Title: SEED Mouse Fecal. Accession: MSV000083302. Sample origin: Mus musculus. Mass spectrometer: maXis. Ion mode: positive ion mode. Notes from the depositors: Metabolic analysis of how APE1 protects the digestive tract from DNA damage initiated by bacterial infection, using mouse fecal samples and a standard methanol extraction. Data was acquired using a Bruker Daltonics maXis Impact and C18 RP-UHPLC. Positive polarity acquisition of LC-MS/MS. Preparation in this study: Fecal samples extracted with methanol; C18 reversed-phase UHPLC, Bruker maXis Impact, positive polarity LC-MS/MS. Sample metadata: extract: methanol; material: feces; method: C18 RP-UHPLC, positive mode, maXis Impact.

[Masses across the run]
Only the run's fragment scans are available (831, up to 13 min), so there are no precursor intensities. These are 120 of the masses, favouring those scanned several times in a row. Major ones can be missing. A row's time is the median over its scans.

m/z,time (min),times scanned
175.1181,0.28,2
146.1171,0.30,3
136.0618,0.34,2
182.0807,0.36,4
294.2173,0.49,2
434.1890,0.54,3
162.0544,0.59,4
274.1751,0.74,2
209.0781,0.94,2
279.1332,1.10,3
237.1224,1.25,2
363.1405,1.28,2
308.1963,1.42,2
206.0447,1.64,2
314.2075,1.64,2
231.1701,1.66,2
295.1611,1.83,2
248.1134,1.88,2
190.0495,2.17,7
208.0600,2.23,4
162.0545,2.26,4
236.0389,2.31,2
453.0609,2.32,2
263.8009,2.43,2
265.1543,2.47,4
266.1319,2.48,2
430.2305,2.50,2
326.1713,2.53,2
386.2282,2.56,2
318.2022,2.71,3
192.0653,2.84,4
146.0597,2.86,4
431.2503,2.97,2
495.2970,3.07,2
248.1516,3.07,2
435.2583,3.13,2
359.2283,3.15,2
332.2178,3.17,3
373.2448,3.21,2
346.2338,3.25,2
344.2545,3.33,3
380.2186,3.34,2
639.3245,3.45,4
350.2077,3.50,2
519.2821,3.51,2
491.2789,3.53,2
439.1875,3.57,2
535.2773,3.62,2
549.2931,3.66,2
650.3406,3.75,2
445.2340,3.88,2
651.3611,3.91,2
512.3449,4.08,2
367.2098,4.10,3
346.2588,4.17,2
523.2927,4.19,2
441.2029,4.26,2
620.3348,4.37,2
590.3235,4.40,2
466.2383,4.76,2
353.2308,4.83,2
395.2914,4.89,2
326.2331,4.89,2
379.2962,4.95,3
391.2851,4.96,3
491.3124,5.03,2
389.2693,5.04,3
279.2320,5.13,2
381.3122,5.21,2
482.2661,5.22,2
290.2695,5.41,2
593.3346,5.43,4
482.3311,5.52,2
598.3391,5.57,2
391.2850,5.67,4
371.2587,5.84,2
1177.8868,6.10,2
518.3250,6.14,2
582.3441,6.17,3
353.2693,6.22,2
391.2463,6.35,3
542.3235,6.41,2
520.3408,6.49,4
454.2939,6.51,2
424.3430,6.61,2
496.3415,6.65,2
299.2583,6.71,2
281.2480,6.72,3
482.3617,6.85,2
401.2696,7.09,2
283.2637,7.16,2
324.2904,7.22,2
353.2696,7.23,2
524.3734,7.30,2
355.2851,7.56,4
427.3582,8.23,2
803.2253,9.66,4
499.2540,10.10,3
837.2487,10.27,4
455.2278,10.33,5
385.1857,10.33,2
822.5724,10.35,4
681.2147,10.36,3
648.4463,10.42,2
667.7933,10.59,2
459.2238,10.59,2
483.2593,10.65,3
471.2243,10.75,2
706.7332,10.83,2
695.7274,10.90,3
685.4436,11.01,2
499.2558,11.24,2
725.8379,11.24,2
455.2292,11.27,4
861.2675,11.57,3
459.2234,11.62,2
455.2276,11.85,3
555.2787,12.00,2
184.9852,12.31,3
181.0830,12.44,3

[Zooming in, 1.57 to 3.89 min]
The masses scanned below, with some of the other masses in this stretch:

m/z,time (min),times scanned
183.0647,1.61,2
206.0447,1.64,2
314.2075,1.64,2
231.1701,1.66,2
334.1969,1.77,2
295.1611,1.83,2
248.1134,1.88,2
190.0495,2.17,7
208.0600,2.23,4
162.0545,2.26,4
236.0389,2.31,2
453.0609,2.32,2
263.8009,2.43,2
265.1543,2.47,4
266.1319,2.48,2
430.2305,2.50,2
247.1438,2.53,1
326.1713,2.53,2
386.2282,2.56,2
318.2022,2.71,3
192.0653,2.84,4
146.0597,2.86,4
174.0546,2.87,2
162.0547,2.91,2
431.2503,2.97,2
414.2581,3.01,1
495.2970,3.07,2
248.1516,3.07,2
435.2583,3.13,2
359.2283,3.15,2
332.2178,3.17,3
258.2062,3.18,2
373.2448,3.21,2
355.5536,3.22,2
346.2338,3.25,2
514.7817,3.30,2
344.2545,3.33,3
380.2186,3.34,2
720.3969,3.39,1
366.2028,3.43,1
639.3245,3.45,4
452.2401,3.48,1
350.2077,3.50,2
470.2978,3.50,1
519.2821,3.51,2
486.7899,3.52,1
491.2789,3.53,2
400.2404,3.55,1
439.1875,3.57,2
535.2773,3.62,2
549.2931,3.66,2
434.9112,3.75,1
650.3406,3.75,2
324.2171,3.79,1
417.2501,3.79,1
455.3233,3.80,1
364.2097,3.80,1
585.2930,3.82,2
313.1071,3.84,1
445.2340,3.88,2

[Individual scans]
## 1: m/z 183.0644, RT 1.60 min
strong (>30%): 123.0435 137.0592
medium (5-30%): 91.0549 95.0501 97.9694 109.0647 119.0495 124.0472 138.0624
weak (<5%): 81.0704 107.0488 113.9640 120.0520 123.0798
Likely formula C9H10O4 ([M+H]+, ion C9H11O4+). (p = 1.00). Likely class: Phenylpropanoic acids.
Peak formulas, by exact mass:
  91.0549 = C7H7+ (C2H4O4 lost)
  107.0488 = C7H7O+ (C2H4O3 lost)
  109.0647 = C7H9O+ (C2H2O3 lost)
  119.0495 = C8H7O+ (CH2O2 + H2O lost)
  123.0435 = C7H7O2+ (C2H4O2 lost)
  137.0592 = C8H9O2+ (CH2O2 lost)
Chance of each structure for C9H10O4 [M+H]+:
  0.29 3,5-Dihydroxyphenylpropionoic acid, O=C(O)CCc1cc(O)cc(O)c1
  0.03 O=C(O)CCC1=CC(=O)C(O)C=C1 (in silico)
  0.03 Hydroxyphenyllactic acid, O=C(O)C(O)Cc1ccc(O)cc1
  0.65 other

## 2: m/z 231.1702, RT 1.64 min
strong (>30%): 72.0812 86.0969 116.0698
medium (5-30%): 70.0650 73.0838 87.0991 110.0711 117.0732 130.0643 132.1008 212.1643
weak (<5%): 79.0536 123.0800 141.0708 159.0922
Likely formula C11H22N2O3 ([M+H]+, ion C11H23N2O3+). (p = 0.97). Likely class: Carboxylic acids and derivatives.
Peak formulas, by exact mass:
  70.0650 = C4H8N+ (C7H15NO3 lost)
  72.0812 = C4H10N+ (C7H13NO3 lost)
  79.0536 = C6H7+
  86.0969 = C5H12N+ (C6H11NO3 lost)
  116.0698 = C5H10NO2+ (C6H13NO lost)
  123.0800 = C8H11O+
  132.1008 = C6H14NO2+ (C5H9NO lost)

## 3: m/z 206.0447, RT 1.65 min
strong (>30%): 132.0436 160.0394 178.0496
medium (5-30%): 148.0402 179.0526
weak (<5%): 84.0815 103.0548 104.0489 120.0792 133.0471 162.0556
[M+H]+ of xanthurenic acid (C10H7NO4); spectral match. O=C(O)c1cc(O)c2cccc(O)c2n1. Compound class: Quinolines and derivatives.
Peak formulas, by exact mass:
  104.0489 = C7H6N+ (C3H2O4 lost)
  132.0436 = C8H6NO+ (C2H2O3 lost)
  160.0394 = C9H6NO2+ (CH2O2 lost)
  178.0496 = C9H8NO3+ (CO lost)

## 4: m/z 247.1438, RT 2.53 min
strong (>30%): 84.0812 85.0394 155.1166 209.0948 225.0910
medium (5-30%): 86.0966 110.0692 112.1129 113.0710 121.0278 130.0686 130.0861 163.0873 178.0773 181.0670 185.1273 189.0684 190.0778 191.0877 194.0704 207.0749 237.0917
Tentative composition C14H19N2O2+. This ion alone may not settle the call.

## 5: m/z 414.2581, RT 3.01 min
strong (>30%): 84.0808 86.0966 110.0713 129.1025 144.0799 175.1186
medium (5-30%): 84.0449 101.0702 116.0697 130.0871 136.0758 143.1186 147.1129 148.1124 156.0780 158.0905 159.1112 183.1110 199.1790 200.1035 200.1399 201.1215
Small ions: 148.1124 C10H14N+, 144.0799 C10H10N+, 143.1186 C7H15N2O+, 136.0758 C8H10NO+, 129.1025 C6H13N2O+, 116.0697 C5H10NO2+, 101.0702 C4H9N2O+, 86.0966 C5H12N+, 84.0808 C5H10N+, 84.0449 C4H6NO+. Formula: undetermined. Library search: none.

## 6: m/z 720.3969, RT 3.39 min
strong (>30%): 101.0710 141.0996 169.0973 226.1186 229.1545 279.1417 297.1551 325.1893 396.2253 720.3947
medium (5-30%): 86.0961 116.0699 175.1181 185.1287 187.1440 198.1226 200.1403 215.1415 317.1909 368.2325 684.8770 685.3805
Small ions: 116.0699 C5H10NO2+, 101.0710 C4H9N2O+, 86.0961 C5H12N+. Formula: undetermined. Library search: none.

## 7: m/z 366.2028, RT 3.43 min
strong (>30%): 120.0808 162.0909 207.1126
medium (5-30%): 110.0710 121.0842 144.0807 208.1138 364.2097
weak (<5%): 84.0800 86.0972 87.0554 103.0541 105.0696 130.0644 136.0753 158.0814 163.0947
Likely formula C18H27N3O5 ([M+H]+, ion C18H28N3O5+). (p = 0.98). Likely class: Polypeptides.
Peak formulas, by exact mass:
  110.0710 = C5H8N3+
  120.0808 = C8H10N+
  136.0753 = C8H10NO+
  144.0807 = C10H10N+
  162.0909 = C10H12NO+
  207.1126 = C11H15N2O2+ (C7H13NO3 lost)
Chance of each structure for C18H27N3O5 [M+H]+:
  0.23 Ser-Phe-Leu, CC(C)CC(NC(=O)C(Cc1ccccc1)NC(=O)C(N)CO)C(=O)O
  0.15 Ser-Phe-Ile, CCC(C)C(NC(=O)C(Cc1ccccc1)NC(=O)C(N)CO)C(=O)O
  0.62 other

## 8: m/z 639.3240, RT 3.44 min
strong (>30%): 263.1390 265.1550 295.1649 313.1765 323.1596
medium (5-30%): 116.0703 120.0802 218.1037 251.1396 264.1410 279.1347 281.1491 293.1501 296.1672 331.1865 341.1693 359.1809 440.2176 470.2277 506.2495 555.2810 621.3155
Tentative composition C30H47N4O11+. (p = 0.64).
Peak formulas, by exact mass:
  116.0703 = C5H10NO2+
  120.0802 = C8H10N+
  251.1396 = C13H19N2O3+
  263.1390 = C14H19N2O3+
  265.1550 = C14H21N2O3+
  279.1347 = C14H19N2O4+
  281.1491 = C14H21N2O4+
  293.1501 = C15H21N2O4+
  295.1649 = C15H23N2O4+
  313.1765 = C15H25N2O5+
  323.1596 = C16H23N2O5+
  331.1865 = C15H27N2O6+
  341.1693 = C16H25N2O6+
  359.1809 = C16H27N2O7+
  440.2176 = C26H32O6+•
  506.2495 = C25H36N3O8+ (C5H11NO3 lost)
  621.3155 = C30H45N4O10+ (H2O lost)
Chance of each structure for C30H46N4O11 [M+H]+:
  0.14 CC(C)CC(NC(=O)C(NCC(=O)C(O)C(O)C(O)CO)C(C)O)C(=O)NC(Cc1ccccc1)C(=O)N1CCCC1C(=O)O (in silico)
  0.86 other

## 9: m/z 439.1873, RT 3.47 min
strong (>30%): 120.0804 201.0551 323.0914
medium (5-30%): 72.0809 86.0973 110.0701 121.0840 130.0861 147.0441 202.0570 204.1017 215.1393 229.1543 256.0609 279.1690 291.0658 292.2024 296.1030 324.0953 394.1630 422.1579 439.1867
Tentative composition C24H27N2O6+. A better scan would help confirm this. (p = 0.74).
Peak formulas, by exact mass:
  72.0809 = C4H10N+
  86.0973 = C5H12N+
  120.0804 = C8H10N+
  130.0861 = C6H12NO2+
  147.0441 = C9H7O2+
  201.0551 = C12H9O3+
  204.1017 = C12H14NO2+
  215.1393 = C10H19N2O3+
  256.0609 = C14H10NO4+ (C10H17NO2 lost)
  291.0658 = C18H11O4+ (C6H16N2O2 lost)
  323.0914 = C19H15O5+ (C5H12N2O lost)
  394.1630 = C23H24NO5+ (CH3NO lost)
  422.1579 = C24H24NO6+ (NH3 lost)
  439.1867 = C24H27N2O6+ (precursor)

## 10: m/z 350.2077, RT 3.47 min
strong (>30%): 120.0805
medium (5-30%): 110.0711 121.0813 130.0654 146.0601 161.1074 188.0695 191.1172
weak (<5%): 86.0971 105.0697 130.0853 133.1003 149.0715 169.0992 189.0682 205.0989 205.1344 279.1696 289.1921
[M+H]+ of C18H27N3O4; a weak lead is Ala-Phe-Leu, CC(C)CC(NC(=O)C(Cc1ccccc1)NC(=O)C(C)N)C(=O)O or something close to it. (p = 0.51).
Peak formulas, by exact mass:
  86.0971 = C5H12N+
  110.0711 = C5H8N3+
  120.0805 = C8H10N+
  130.0654 = C9H8N+
  146.0601 = C9H8NO+
  161.1074 = C10H13N2+ (C8H15NO4 lost)
  188.0695 = C11H10NO2+ (C7H18N2O2 lost)
  191.1172 = C11H15N2O+ (C7H13NO3 lost)
  289.1921 = C17H25N2O2+ (CH3NO2 lost)

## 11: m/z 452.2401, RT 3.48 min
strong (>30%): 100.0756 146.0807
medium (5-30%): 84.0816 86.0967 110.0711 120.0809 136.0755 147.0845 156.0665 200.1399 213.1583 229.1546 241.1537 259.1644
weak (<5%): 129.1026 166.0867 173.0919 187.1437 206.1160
Likely formula C22H33N3O7 ([M+H]+, ion C22H34N3O7+). (p = 0.86). Likely class: Carboxylic acids and derivatives.
Peak formulas, by exact mass:
  84.0816 = C5H10N+
  86.0967 = C5H12N+
  100.0756 = C5H10NO+
  110.0711 = C5H8N3+
  120.0809 = C8H10N+
  136.0755 = C8H10NO+
  146.0807 = C6H12NO3+
  166.0867 = C9H12NO2+
  187.1437 = C9H19N2O2+
  200.1399 = C9H18N3O2+
  213.1583 = C11H21N2O2+
  229.1546 = C11H21N2O3+
  241.1537 = C12H21N2O3+
  259.1644 = C12H23N2O4+ (C10H11NO3 lost)

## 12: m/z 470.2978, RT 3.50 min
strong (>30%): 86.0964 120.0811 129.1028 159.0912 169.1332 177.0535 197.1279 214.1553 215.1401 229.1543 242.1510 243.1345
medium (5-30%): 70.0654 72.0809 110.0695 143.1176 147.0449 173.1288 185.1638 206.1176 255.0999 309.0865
Likely formula C22H39N5O6 ([M+H]+, ion C22H40N5O6+). A better scan would help confirm this. (p = 0.92).
Peak formulas, by exact mass:
  70.0654 = C4H8N+
  72.0809 = C4H10N+
  86.0964 = C5H12N+
  120.0811 = C8H10N+
  129.1028 = C6H13N2O+
  143.1176 = C7H15N2O+
  147.0449 = C9H7O2+
  159.0912 = C10H11N2+
  169.1332 = C9H17N2O+
  173.1288 = C8H17N2O2+
  185.1638 = C10H21N2O+
  197.1279 = C10H17N2O2+
  206.1176 = C12H16NO2+
  214.1553 = C10H20N3O2+
  229.1543 = C11H21N2O3+
  243.1345 = C11H19N2O4+

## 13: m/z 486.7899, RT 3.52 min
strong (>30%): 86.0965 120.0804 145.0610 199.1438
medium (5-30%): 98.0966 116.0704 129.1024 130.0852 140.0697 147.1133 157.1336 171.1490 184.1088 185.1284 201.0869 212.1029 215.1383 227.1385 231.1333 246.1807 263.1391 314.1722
Small ions: 157.1336 C8H17N2O+, 129.1024 C6H13N2O+, 120.0804 C8H10N+, 116.0704 C5H10NO2+, 98.0966 C6H12N+, 86.0965 C5H12N+. Formula: undetermined. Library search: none.

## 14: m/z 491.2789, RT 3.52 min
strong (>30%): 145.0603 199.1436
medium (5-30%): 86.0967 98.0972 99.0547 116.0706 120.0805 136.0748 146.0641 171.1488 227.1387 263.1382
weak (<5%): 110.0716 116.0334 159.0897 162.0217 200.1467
Small ions: 145.0603 C5H9N2O3+, 120.0805 C8H10N+, 116.0706 C5H10NO2+, 99.0547 C4H7N2O+, 98.0972 C6H12N+, 86.0967 C5H12N+. Formula candidates: C23H43N2O7S+ 0.08. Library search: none.

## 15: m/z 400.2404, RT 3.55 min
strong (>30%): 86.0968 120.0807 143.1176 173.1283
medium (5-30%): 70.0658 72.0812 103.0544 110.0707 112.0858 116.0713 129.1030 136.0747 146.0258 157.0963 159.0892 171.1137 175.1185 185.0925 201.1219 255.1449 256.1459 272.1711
Small ions: 129.1030 C6H13N2O+, 120.0807 C8H10N+, 116.0713 C5H10NO2+, 110.0707 C5H8N3+, 103.0544 C8H7+, 86.0968 C5H12N+, 72.0812 C4H10N+, 70.0658 C4H8N+. Formula: undetermined. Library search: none.

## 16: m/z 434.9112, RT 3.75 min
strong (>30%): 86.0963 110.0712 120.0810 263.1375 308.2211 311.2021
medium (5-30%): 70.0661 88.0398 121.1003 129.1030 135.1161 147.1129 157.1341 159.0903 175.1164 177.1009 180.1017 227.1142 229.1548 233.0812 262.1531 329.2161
Small ions: 157.1341 C8H17N2O+, 147.1129 C6H15N2O2+, 135.1161 C10H15+, 129.1030 C6H13N2O+, 121.1003 C9H13+, 120.0810 C8H10N+, 88.0398 C3H6NO2+, 86.0963 C5H12N+. Formula: undetermined. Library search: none.

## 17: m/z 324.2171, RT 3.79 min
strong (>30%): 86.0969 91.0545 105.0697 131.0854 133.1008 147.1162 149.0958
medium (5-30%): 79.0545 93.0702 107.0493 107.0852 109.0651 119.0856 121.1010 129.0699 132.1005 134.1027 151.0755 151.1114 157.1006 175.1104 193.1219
[M+H]+ of C18H29NO4; a weak lead is JA-L-Ile, CCC=CCC1C(=O)CCC1CC(=O)NC(C(=O)O)C(C)CC or something close to it. (p = 0.53).
Peak formulas, by exact mass:
  79.0545 = C6H7+
  86.0969 = C5H12N+
  91.0545 = C7H7+
  93.0702 = C7H9+
  105.0697 = C8H9+
  107.0493 = C7H7O+
  107.0852 = C8H11+
  109.0651 = C7H9O+
  119.0856 = C9H11+
  121.1010 = C9H13+
  129.0699 = C10H9+
  131.0854 = C10H11+ (C8H19NO4 lost)
  133.1008 = C10H13+ (C8H17NO4 lost)
  147.1162 = C11H15+ (C7H15NO4 lost)
  149.0958 = C10H13O+ (C8H17NO3 lost)
  151.0755 = C9H11O2+ (C9H19NO2 lost)
  151.1114 = C10H15O+ (C8H15NO3 lost)
  157.1006 = C12H13+
  193.1219 = C12H17O2+ (C6H13NO2 lost)

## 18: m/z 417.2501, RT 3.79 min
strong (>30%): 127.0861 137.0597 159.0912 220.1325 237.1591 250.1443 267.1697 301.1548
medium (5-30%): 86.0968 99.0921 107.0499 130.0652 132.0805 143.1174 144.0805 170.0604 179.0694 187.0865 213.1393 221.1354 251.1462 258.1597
Likely formula C22H32N4O4 ([M+H]+, ion C22H33N4O4+). (p = 0.93). Likely class: Polypeptides. A better scan would help confirm this.
Peak formulas, by exact mass:
  86.0968 = C5H12N+
  99.0921 = C5H11N2+
  107.0499 = C7H7O+
  127.0861 = C6H11N2O+
  130.0652 = C9H8N+
  132.0805 = C9H10N+
  137.0597 = C8H9O2+
  143.1174 = C7H15N2O+
  144.0805 = C10H10N+
  159.0912 = C10H11N2+
  170.0604 = C11H8NO+
  179.0694 = C10H11O3+
  187.0865 = C11H11N2O+
  213.1393 = C14H17N2+
  220.1325 = C13H18NO2+ (C9H15N3O2 lost)
  237.1591 = C13H21N2O2+ (C9H12N2O2 lost)
  250.1443 = C14H20NO3+ (C8H13N3O lost)
  258.1597 = C15H20N3O+ (C7H13NO3 lost)
  267.1697 = C14H23N2O3+ (C8H10N2O lost)
  301.1548 = C17H21N2O3+ (C5H12N2O lost)
Chance of each structure for C22H32N4O4 [M+H]+:
  0.07 CC(C)CC(NC(=O)C(Cc1c[nH]c2ccccc12)NC(=O)C(N)C(C)C)C(=O)O
  0.04 CCC(C)C(NC(=O)C(Cc1c[nH]c2ccccc12)NC(=O)C(N)C(C)C)C(=O)O
  0.89 other

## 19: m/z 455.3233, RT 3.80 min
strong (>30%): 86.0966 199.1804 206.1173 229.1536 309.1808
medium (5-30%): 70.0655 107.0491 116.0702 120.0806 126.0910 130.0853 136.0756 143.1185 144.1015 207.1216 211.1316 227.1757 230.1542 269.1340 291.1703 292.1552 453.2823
Likely formula C23H42N4O5 ([M+H]+, ion C23H43N4O5+). (p = 0.88). Likely class: Polypeptides.
Peak formulas, by exact mass:
  70.0655 = C4H8N+
  86.0966 = C5H12N+
  107.0491 = C7H7O+
  116.0702 = C5H10NO2+
  120.0806 = C8H10N+
  126.0910 = C7H12NO+
  130.0853 = C6H12NO2+
  136.0756 = C8H10NO+
  143.1185 = C7H15N2O+
  144.1015 = C7H14NO2+
  199.1804 = C11H23N2O+
  206.1173 = C12H16NO2+
  227.1757 = C12H23N2O2+
  229.1536 = C11H21N2O3+
  309.1808 = C16H25N2O4+ (C7H18N2O lost)

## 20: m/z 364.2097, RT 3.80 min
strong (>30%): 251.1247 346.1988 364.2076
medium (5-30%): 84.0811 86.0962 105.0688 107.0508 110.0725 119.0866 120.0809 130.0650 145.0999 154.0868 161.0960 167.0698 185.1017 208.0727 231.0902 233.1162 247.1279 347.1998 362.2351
Tentative composition C18H31NNaO5+. (p = 0.54).
Peak formulas, by exact mass:
  84.0811 = C5H10N+
  86.0962 = C5H12N+
  105.0688 = C8H9+
  120.0809 = C8H10N+
  130.0650 = C9H8N+
  154.0868 = C8H12NO2+
  161.0960 = C11H13O+
  167.0698 = C9H11O3+ (C9H20NNaO2 lost)
  251.1247 = C12H20NaO4+ (C6H11NO lost)
  346.1988 = C18H29NNaO4+ (H2O lost)
  364.2076 = C18H31NNaO5+ (precursor)

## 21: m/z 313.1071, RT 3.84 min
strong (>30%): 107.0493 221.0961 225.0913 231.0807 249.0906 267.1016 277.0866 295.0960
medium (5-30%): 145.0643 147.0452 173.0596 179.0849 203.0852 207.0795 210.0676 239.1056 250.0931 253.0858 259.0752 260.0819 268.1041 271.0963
Likely formula C18H16O5 ([M+H]+, ion C18H17O5+). (p = 0.88).
Peak formulas, by exact mass:
  107.0493 = C7H7O+
  145.0643 = C10H9O+ (C8H8O4 lost)
  173.0596 = C11H9O2+ (C7H8O3 lost)
  179.0849 = C14H11+ (C4H6O5 lost)
  203.0852 = C16H11+ (C2H6O5 lost)
  207.0795 = C15H11O+ (C3H6O4 lost)
  210.0676 = C14H10O2+•
  221.0961 = C16H13O+ (C2H4O4 lost)
  225.0913 = C15H13O2+ (C3H4O3 lost)
  231.0807 = C17H11O+
  239.1056 = C16H15O2+ (C2H2O3 lost)
  249.0906 = C17H13O2+ (CH2O2 + H2O lost)
  253.0858 = C16H13O3+ (C2H4O2 lost)
  259.0752 = C18H11O2+ (3 H2O lost)
  260.0819 = C18H12O2+•
  267.1016 = C17H15O3+ (CH2O2 lost)
  271.0963 = C16H15O4+ (C2H2O lost)
  277.0866 = C18H13O3+ (2 H2O lost)
  295.0960 = C18H15O4+ (H2O lost)

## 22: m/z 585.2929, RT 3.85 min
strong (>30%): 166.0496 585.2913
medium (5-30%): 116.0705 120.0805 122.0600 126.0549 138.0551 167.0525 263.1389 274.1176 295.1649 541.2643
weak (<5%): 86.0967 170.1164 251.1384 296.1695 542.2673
Small ions: 138.0551 C7H8NO2+, 126.0549 C6H8NO2+, 120.0805 C8H10N+, 116.0705 C5H10NO2+. Formula: undetermined. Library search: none.

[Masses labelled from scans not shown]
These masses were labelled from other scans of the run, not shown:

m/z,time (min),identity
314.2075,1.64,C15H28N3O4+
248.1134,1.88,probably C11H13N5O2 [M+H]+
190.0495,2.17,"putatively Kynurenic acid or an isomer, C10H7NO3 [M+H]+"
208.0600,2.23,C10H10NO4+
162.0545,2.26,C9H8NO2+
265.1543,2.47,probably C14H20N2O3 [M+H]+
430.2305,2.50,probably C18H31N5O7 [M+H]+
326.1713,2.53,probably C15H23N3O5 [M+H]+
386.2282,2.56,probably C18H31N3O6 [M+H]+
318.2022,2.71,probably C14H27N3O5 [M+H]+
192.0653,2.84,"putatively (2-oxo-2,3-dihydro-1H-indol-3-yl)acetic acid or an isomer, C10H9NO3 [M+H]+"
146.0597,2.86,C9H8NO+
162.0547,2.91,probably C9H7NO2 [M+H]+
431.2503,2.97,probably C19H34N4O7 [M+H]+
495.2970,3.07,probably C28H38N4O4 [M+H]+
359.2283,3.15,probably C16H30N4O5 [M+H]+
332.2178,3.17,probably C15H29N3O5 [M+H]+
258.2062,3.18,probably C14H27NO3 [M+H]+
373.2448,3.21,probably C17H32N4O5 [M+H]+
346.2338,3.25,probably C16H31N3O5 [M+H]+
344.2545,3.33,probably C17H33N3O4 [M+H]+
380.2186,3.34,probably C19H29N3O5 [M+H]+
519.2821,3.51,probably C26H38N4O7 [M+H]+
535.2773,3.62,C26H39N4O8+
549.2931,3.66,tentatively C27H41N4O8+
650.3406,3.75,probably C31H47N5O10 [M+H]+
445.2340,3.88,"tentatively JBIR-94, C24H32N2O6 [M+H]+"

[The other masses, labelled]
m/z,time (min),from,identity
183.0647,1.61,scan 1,probably C9H10O4 [M+H]+
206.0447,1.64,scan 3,"putatively xanthurenic acid, C10H7NO4 [M+H]+"
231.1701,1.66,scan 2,probably C11H22N2O3 [M+H]+
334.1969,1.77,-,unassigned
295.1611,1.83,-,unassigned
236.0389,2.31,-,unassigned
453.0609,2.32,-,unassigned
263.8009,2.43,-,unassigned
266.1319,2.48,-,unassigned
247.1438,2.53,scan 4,tentatively C14H19N2O2+
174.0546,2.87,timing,"probably [M+H-H2O]+ of the molecule that gives 192.0653 (putatively (2-oxo-2,3-dihydro-1H-indol-3-yl)acetic acid or an isomer)"
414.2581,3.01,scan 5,unassigned
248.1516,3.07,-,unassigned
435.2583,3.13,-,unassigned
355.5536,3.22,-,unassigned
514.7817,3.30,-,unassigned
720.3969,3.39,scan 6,unassigned
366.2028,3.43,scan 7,probably C18H27N3O5 [M+H]+
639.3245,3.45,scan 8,tentatively C30H47N4O11+
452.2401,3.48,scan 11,probably C22H33N3O7 [M+H]+
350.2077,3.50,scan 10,"tentatively Ala-Phe-Leu or an isomer, C18H27N3O4 [M+H]+"
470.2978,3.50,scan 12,probably C22H39N5O6 [M+H]+
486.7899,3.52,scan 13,unassigned
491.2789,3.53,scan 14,unassigned
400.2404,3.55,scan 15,unassigned
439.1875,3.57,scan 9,tentatively C24H27N2O6+
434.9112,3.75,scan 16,unassigned
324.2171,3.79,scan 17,"tentatively JA-L-Ile or an isomer, C18H29NO4 [M+H]+"
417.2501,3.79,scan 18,probably C22H32N4O4 [M+H]+
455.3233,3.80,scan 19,probably C23H42N4O5 [M+H]+
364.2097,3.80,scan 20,tentatively C18H31NNaO5+
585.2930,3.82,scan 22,unassigned
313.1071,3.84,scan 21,probably C18H16O5 [M+H]+

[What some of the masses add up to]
- At 2.84 min, 2 masses probably come from one molecule, putatively (2-oxo-2,3-dihydro-1H-indol-3-yl)acetic acid or an isomer (C10H9NO3): 192.0653 [M+H]+ and 174.0546 [M+H-H2O]+.